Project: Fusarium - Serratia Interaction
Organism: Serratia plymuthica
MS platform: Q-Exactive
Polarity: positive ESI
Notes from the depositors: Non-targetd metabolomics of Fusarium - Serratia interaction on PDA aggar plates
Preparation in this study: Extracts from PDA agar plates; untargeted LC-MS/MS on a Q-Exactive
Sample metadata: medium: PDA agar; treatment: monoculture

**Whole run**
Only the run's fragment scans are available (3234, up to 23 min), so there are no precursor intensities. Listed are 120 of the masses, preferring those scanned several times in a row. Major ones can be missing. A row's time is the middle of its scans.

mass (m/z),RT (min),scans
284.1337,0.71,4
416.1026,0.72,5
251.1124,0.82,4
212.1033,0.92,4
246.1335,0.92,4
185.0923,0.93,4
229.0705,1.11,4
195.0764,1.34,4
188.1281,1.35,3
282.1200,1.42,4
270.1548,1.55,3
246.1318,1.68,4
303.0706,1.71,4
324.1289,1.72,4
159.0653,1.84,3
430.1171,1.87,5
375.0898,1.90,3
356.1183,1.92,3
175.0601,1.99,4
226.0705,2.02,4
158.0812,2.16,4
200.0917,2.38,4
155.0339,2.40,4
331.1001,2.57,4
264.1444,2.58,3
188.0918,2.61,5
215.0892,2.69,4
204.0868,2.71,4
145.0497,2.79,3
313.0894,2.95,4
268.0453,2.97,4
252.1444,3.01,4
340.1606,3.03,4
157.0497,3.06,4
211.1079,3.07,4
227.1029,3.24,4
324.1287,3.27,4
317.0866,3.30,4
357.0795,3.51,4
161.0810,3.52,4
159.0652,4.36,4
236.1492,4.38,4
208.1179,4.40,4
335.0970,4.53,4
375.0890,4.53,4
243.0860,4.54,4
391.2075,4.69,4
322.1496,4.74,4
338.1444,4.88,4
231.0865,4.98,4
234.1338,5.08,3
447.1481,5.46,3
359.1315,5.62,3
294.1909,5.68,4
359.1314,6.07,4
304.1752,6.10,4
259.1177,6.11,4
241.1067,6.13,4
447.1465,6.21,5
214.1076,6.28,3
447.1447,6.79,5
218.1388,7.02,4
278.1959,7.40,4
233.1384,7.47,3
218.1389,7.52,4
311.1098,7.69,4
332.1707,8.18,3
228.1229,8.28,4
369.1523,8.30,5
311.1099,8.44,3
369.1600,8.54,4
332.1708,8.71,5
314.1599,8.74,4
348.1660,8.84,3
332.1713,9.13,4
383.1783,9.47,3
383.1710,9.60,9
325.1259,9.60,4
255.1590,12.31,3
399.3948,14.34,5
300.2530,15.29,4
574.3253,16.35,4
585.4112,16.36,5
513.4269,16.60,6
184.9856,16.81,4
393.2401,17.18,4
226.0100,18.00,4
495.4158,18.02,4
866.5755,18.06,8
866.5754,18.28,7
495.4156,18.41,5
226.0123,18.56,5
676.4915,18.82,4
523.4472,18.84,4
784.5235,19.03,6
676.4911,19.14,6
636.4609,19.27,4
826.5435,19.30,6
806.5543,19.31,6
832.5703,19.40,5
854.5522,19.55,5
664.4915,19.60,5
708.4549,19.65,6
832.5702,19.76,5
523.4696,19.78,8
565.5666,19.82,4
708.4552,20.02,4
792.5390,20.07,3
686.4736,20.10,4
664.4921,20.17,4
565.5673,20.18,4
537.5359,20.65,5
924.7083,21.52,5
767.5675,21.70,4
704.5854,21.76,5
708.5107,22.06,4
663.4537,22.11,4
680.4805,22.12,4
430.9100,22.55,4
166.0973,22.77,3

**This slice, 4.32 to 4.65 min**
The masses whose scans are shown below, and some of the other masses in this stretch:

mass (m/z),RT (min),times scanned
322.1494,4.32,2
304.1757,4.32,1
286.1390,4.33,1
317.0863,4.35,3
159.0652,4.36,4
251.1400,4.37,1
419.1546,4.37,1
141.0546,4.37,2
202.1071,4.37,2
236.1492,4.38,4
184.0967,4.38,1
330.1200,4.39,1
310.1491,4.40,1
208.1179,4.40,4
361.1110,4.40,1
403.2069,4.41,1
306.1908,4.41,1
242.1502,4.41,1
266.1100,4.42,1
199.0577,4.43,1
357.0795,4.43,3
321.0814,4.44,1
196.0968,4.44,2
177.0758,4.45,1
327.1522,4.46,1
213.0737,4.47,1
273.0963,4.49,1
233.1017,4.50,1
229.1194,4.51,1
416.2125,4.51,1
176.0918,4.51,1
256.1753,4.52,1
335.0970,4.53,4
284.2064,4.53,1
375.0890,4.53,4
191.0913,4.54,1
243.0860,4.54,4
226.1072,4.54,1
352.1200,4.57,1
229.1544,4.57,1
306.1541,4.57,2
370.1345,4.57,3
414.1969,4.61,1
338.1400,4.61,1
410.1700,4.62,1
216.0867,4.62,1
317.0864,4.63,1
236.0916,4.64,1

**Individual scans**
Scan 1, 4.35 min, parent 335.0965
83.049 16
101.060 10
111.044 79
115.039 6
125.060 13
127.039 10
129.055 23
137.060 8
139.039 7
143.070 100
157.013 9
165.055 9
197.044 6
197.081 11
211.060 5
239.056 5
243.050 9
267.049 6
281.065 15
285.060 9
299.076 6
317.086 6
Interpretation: Tentative composition C13H19O10+. Confidence 0.79.
Fragment ions:
- 83.049 C5H7O+
- 101.060 C5H9O2+
- 111.044 C6H7O2+
- 115.039 C5H7O3+
- 125.060 C7H9O2+
- 127.039 C6H7O3+
- 129.055 C6H9O3+
- 137.060 C8H9O2+
- 139.039 C7H7O3+
- 143.070 C7H11O3+
- 157.013 C6H5O5+
- 165.055 C9H9O3+
- 197.044 C9H9O5+
- 197.081 C10H13O4+
- 211.060 C10H11O5+
- 239.056 C11H11O6+
- 243.050 C10H11O7+ loss of C3H8O3
- 267.049 C12H11O7+
- 281.065 C13H13O7+ loss of 3 H2O
- 285.060 C12H13O8+
- 299.076 C13H15O8+ loss of 2 H2O
- 317.086 C13H17O9+ loss of H2O

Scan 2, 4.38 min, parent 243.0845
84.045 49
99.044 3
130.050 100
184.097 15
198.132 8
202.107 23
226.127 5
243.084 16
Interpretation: Small ions: 84.045 C4H6NO+.

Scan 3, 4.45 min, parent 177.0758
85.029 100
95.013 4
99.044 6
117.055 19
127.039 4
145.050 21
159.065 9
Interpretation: Ion formula C7H13O5+; adduct and structure open. Confidence 1.00.
Fragment ions:
- 85.029 C4H5O2+ loss of C3H8O3
- 95.013 C5H3O2+
- 99.044 C5H7O2+ loss of C2H6O3
- 117.055 C5H9O3+ loss of C2H4O2
- 127.039 C6H7O3+
- 145.050 C6H9O4+ loss of CH4O
- 159.065 C7H11O4+ loss of H2O

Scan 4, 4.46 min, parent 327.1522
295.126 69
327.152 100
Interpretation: Tentative composition C13H24N2NaO6+. Another ion of the same compound would help confirm this. Confidence 0.61.
Fragment ions:
- 295.126 C12H20N2NaO5+ loss of CH4O
- 327.152 C13H24N2NaO6+ precursor

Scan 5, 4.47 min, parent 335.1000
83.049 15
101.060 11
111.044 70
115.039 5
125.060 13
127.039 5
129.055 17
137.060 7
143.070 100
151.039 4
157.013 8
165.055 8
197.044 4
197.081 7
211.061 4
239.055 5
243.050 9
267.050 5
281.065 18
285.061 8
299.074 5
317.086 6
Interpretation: Ranked ion formulas (unconfirmed): C12H20N2O7P+ 0.73; C14H15N4O6+ 0.16; C14H23O5S2+ 0.11. If right, neutral C12H19N2O7P, [M+H]+. Under C12H20N2O7P+: assigned product ions: 197.081 C10H13O4+, 165.055 C9H9O3+, 151.039 C8H7O3+, 143.070 C7H11O3+, 137.060 C8H9O2+, 129.055 C6H9O3+, 127.039 C6H7O3+, 125.060 C7H9O2+, 115.039 C5H7O3+, 111.044 C6H7O2+, 101.060 C5H9O2+, 83.049 C5H7O+.

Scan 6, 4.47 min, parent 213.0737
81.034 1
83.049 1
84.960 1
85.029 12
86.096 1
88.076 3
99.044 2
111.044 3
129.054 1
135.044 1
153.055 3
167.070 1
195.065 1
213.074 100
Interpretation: Small ions: 85.029 C4H5O2+, 83.049 C5H7O+.

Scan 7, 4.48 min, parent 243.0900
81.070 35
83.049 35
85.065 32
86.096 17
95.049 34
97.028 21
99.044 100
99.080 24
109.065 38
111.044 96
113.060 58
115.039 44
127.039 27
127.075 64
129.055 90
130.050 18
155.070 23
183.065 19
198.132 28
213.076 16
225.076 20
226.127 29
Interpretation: Small ions: 109.065 C7H9O+, 95.049 C6H7O+, 86.096 C5H12N+, 85.065 C5H9O+, 83.049 C5H7O+, 81.070 C6H9+.

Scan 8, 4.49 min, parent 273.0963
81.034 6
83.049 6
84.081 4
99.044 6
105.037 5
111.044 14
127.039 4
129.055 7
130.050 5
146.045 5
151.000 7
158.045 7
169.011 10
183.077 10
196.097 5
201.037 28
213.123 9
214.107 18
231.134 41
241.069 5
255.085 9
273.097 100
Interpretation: Losses from the precursor: H2O to 255.085, C6H10O4 to 127.039, C6H10O5 to 111.044. Small ions: 130.050 C5H8NO3+, 127.039 C6H7O3+, 99.044 C5H7O2+, 84.081 C5H10N+, 83.049 C5H7O+, 81.034 C5H5O+.

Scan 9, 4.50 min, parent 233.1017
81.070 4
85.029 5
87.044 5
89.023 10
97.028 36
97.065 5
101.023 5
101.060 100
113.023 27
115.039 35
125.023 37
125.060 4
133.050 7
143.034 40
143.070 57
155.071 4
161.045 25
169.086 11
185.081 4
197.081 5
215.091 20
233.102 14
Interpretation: Ion formula C10H17O6+; adduct and structure open. Confidence 0.99.
Fragment ions:
- 81.070 C6H9+
- 85.029 C4H5O2+
- 87.044 C4H7O2+
- 89.023 C3H5O3+
- 97.028 C5H5O2+
- 97.065 C6H9O+
- 101.023 C4H5O3+
- 101.060 C5H9O2+
- 113.023 C5H5O3+
- 115.039 C5H7O3+
- 125.023 C6H5O3+
- 125.060 C7H9O2+
- 133.050 C5H9O4+
- 143.034 C6H7O4+ loss of C4H10O2
- 143.070 C7H11O3+ loss of C3H6O3
- 155.071 C8H11O3+ loss of C2H6O3
- 161.045 C6H9O5+ loss of C4H8O
- 169.086 C9H13O3+ loss of CH2O2 + H2O
- 185.081 C9H13O4+ loss of CH4O2
- 197.081 C10H13O4+ loss of 2 H2O
- 215.091 C10H15O5+ loss of H2O
- 233.102 C10H17O6+ precursor

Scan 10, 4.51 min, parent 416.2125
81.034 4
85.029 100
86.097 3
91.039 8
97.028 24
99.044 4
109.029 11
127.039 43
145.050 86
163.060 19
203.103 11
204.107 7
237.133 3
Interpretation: Tentatively CCCCOC1OC(CO)C(OC2OC(CO)C(O)C(O)C2O)C(O)C1O or a related isomer (C16H30O11, [M+NH4]+). Confidence 0.52.
Structure candidates for C16H30O11 [M+NH4]+, most likely first:
- CCCCOC1OC(CO)C(OC2OC(CO)C(O)C(O)C2O)C(O)C1O 0.34
- something else 0.66
Fragment ions:
- 85.029 C4H5O2+
- 91.039 C3H7O3+
- 97.028 C5H5O2+
- 109.029 C6H5O2+
- 127.039 C6H7O3+
- 145.050 C6H9O4+
- 163.060 C6H11O5+

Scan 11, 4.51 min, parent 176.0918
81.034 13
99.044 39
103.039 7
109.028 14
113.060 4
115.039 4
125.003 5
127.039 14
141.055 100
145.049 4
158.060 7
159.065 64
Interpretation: Likely formula C7H10O4 ([M+NH4]+, ion C7H14NO4+). Confidence 0.97.
Fragment ions:
- 81.034 C5H5O+
- 99.044 C5H7O2+ loss of C2H7NO2
- 103.039 C4H7O3+ loss of C3H7NO
- 109.028 C6H5O2+
- 113.060 C6H9O2+ loss of CH5NO2
- 127.039 C6H7O3+
- 141.055 C7H9O3+ loss of H2O + NH3
- 145.049 C6H9O4+ loss of CH5N
- 159.065 C7H11O4+ loss of NH3

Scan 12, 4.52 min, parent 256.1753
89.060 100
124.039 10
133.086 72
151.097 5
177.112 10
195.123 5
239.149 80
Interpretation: pentaethylene glycol, OCCOCCOCCOCCOCCO; C10H22O6, [M+NH4]+. No standard was run. Confidence 0.91. Class: Organooxygen compounds.
Structure candidates for C10H22O6 [M+NH4]+, most likely first:
- pentaethylene glycol, OCCOCCOCCOCCOCCO 0.91
- something else 0.09
Fragment ions:
- 89.060 C4H9O2+ (piece *CCOCCO)
- 133.086 C6H13O3+ (piece *CCOCCOCCO)
- 151.097 C6H15O4+ (piece *OCCOCCOCCO)
- 177.112 C8H17O4+ (piece *CCOCCOCCOCCO)
- 195.123 C8H19O5+ (piece *OCCOCCOCCOCCO)
- 239.149 C10H23O6+ loss of NH3

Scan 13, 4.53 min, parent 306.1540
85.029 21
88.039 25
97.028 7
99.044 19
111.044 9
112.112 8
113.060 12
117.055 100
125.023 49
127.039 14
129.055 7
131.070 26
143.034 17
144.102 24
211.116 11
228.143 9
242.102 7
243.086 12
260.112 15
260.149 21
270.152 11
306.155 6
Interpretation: Ion formula C13H24NO7+; adduct and structure open. Confidence 0.99.
Fragment ions:
- 85.029 C4H5O2+
- 88.039 C3H6NO2+
- 97.028 C5H5O2+
- 99.044 C5H7O2+
- 111.044 C6H7O2+
- 112.112 C7H14N+
- 113.060 C6H9O2+
- 117.055 C5H9O3+
- 125.023 C6H5O3+
- 127.039 C6H7O3+
- 129.055 C6H9O3+
- 131.070 C6H11O3+
- 143.034 C6H7O4+
- 144.102 C7H14NO2+
- 242.102 C11H16NO5+
- 243.086 C11H15O6+
- 260.112 C11H18NO6+ loss of C2H6O
- 260.149 C12H22NO5+ loss of CH2O2
- 306.155 C13H24NO7+ precursor

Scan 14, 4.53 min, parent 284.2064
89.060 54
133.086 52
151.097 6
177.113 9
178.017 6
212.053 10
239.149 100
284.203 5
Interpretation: [M+NH4]+ of C12H26O6; best candidate, uncertain: 3,6,9,12,15-Pentaoxaheptadecan-1-ol, CCOCCOCCOCCOCCOCCO. Confidence 0.54. Class: Organooxygen compounds.
Structure candidates for C12H26O6 [M+NH4]+, most likely first:
- 3,6,9,12,15-Pentaoxaheptadecan-1-ol, CCOCCOCCOCCOCCOCCO 0.54
- something else 0.46
Fragment ions:
- 89.060 C4H9O2+
- 133.086 C6H13O3+
- 151.097 C6H15O4+
- 239.149 C10H23O6+ loss of C2H7N

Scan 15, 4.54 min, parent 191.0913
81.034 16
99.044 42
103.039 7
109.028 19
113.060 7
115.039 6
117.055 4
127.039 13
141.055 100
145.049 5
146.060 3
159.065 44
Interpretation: Likely formula C8H14O5 ([M+H]+, ion C8H15O5+). Confidence 0.94.
Fragment ions:
- 81.034 C5H5O+
- 99.044 C5H7O2+ loss of C3H8O3
- 103.039 C4H7O3+ loss of C4H8O2
- 109.028 C6H5O2+
- 113.060 C6H9O2+ loss of C2H6O3
- 115.039 C5H7O3+ loss of C3H8O2
- 127.039 C6H7O3+
- 141.055 C7H9O3+
- 145.049 C6H9O4+ loss of C2H6O
- 159.065 C7H11O4+ loss of CH4O

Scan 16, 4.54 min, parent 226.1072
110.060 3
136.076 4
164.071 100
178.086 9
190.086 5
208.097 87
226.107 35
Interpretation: Likely formula C11H15NO4 ([M+H]+, ion C11H16NO4+). Confidence 0.98.
Fragment ions:
- 164.071 C9H10NO2+ loss of C2H6O2
- 178.086 C10H12NO2+ loss of CH4O2
- 190.086 C11H12NO2+ loss of 2 H2O
- 208.097 C11H14NO3+ loss of H2O
- 226.107 C11H16NO4+ precursor

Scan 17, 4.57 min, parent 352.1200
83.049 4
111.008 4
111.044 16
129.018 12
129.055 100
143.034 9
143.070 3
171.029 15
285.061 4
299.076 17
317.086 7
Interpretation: Ranked ion formulas (unconfirmed): C11H23NNaO10+ 0.10.

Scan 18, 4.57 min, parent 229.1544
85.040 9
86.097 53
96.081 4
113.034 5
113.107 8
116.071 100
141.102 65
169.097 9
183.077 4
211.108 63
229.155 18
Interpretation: Ion formula C11H21N2O3+; adduct and structure open. Confidence 0.98. Class: Carboxylic acids and derivatives.
Fragment ions:
- 85.040 C3H5N2O+
- 86.097 C5H12N+
- 113.034 C4H5N2O2+
- 113.107 C6H13N2+
- 116.071 C5H10NO2+
- 141.102 C7H13N2O+ loss of C4H8O2
- 169.097 C8H13N2O2+ loss of C3H8O
- 229.155 C11H21N2O3+ precursor

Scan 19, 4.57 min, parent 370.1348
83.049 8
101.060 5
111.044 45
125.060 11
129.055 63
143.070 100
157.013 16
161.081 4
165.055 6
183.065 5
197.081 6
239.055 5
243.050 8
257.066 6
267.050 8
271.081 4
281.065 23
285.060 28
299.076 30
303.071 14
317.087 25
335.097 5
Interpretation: Likely formula C13H20O11 ([M+NH4]+, ion C13H24NO11+). Confidence 0.99.
Fragment ions:
- 83.049 C5H7O+
- 101.060 C5H9O2+
- 111.044 C6H7O2+
- 125.060 C7H9O2+
- 129.055 C6H9O3+
- 143.070 C7H11O3+
- 157.013 C6H5O5+
- 161.081 C7H13O4+
- 165.055 C9H9O3+
- 183.065 C9H11O4+
- 197.081 C10H13O4+
- 239.055 C11H11O6+
- 243.050 C10H11O7+
- 257.066 C11H13O7+
- 267.050 C12H11O7+
- 271.081 C12H15O7+
- 281.065 C13H13O7+
- 285.060 C12H13O8+
- 299.076 C13H15O8+
- 303.071 C12H15O9+
- 317.087 C13H17O9+ loss of 2 H2O + NH3
- 335.097 C13H19O10+ loss of H2O + NH3

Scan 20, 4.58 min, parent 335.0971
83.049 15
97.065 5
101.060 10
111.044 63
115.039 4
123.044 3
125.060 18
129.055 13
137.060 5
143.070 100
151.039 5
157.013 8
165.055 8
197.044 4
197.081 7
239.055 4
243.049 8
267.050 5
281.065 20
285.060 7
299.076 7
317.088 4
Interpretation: Tentative composition C13H19O10+. Confidence 0.79.
Fragment ions:
- 83.049 C5H7O+
- 97.065 C6H9O+
- 101.060 C5H9O2+
- 111.044 C6H7O2+
- 115.039 C5H7O3+
- 125.060 C7H9O2+
- 129.055 C6H9O3+
- 137.060 C8H9O2+
- 143.070 C7H11O3+
- 151.039 C8H7O3+
- 157.013 C6H5O5+
- 165.055 C9H9O3+
- 197.081 C10H13O4+
- 239.055 C11H11O6+
- 243.049 C10H11O7+ loss of C3H8O3
- 267.050 C12H11O7+
- 281.065 C13H13O7+ loss of 3 H2O
- 285.060 C12H13O8+
- 299.076 C13H15O8+ loss of 2 H2O

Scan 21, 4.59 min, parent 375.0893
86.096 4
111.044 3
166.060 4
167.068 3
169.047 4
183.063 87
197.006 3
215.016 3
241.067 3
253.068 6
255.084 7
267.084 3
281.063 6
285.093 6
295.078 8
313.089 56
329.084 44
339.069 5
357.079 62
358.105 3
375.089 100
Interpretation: Likely formula C13H20O11 ([M+Na]+, ion C13H20NaO11+). Confidence 0.97.
Fragment ions:
- 169.047 C6H10NaO4+
- 183.063 C7H12NaO4+
- 253.068 C10H14NaO6+
- 255.084 C10H16NaO6+
- 281.063 C11H14NaO7+ loss of C2H6O4
- 285.093 C11H18NaO7+ loss of C2H2O4
- 295.078 C12H16NaO7+ loss of CH4O4
- 313.089 C12H18NaO8+ loss of CH2O3
- 329.084 C12H18NaO9+ loss of CH2O2
- 357.079 C13H18NaO10+ loss of H2O
- 375.089 C13H20NaO11+ precursor

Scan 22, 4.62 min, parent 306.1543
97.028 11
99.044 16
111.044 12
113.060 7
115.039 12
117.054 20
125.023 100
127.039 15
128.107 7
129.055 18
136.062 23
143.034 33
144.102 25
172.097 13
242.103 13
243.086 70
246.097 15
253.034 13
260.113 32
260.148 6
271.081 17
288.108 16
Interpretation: Ion formula C13H24NO7+; adduct and structure open. Confidence 0.99.
Fragment ions:
- 97.028 C5H5O2+
- 99.044 C5H7O2+
- 111.044 C6H7O2+
- 113.060 C6H9O2+
- 115.039 C5H7O3+
- 117.054 C5H9O3+
- 125.023 C6H5O3+
- 127.039 C6H7O3+
- 128.107 C7H14NO+
- 129.055 C6H9O3+
- 143.034 C6H7O4+
- 144.102 C7H14NO2+
- 172.097 C8H14NO3+
- 242.103 C11H16NO5+
- 243.086 C11H15O6+
- 246.097 C10H16NO6+ loss of C3H8O
- 260.113 C11H18NO6+ loss of C2H6O

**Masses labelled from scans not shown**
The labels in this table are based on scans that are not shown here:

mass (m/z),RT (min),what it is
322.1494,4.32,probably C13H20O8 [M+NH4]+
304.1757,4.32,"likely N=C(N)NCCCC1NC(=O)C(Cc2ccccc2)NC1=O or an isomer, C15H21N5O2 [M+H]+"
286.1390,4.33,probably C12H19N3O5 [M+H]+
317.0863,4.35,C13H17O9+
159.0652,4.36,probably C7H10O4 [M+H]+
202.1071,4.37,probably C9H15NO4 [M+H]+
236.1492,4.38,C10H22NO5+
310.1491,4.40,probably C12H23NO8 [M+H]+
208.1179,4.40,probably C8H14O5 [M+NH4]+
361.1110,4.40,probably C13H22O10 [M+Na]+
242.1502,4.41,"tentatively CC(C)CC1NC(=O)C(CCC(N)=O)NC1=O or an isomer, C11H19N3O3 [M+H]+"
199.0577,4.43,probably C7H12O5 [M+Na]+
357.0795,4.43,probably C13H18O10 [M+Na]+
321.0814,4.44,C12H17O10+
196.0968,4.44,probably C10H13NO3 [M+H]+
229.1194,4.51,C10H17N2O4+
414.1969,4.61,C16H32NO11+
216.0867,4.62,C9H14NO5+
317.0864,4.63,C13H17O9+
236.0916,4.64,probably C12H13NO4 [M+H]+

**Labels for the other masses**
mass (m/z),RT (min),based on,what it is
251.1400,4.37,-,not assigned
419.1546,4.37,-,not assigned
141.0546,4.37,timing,probably [M+H-H2O]+ of the molecule that gives 159.0652 (C7H10O4)
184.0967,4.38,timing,probably [M+H-H2O]+ of the molecule that gives 202.1071 (C9H15NO4)
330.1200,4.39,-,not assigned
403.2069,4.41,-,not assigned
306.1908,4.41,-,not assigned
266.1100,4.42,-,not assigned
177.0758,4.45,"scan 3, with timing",probably [M+H]+ of the molecule that gives 199.0577 (C7H12O5)
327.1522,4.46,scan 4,tentatively C13H24N2NaO6+
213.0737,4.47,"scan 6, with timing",probably [M+Na]+ of the molecule that gives 191.0913 (C8H14O5)
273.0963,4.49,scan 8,not assigned
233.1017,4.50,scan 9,C10H17O6+
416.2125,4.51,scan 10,"tentatively CCCCOC1OC(CO)C(OC2OC(CO)C(O)C(O)C2O)C(O)C1O or an isomer, C16H30O11 [M+NH4]+"
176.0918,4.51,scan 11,probably C7H10O4 [M+NH4]+
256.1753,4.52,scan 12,"pentaethylene glycol, C10H22O6 [M+NH4]+, usually a lab contaminant"
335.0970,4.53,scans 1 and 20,tentatively C13H19O10+
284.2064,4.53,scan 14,"tentatively 3,6,9,12,15-Pentaoxaheptadecan-1-ol, C12H26O6 [M+NH4]+, usually a lab contaminant"
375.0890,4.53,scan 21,probably C13H20O11 [M+Na]+
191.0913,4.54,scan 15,probably C8H14O5 [M+H]+
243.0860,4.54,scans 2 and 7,not assigned
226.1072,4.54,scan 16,probably C11H15NO4 [M+H]+
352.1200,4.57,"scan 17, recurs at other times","not assigned (perhaps background, or a peak's tail)"
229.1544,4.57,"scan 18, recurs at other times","C11H21N2O3+ (perhaps background, or a peak's tail)"
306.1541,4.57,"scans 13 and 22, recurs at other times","C13H24NO7+ (perhaps background, or a peak's tail)"
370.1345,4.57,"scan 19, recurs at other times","probably C13H20O11 [M+NH4]+ (perhaps background, or a peak's tail)"
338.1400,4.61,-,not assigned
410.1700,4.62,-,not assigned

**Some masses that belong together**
- At 4.36 min, 2 masses probably come from one molecule, C7H10O4: 159.0652 [M+H]+ and 141.0546 [M+H-H2O]+.
- At 4.37 min, 2 masses probably come from one molecule, C9H15NO4: 202.1071 [M+H]+ and 184.0967 [M+H-H2O]+.
- At 4.43 min, 2 masses probably come from one molecule, C7H12O5: 199.0577 [M+Na]+ and 177.0758 [M+H]+.
- At 4.54 min, 2 masses probably come from one molecule, C8H14O5: 191.0913 [M+H]+ and 213.0737 [M+Na]+.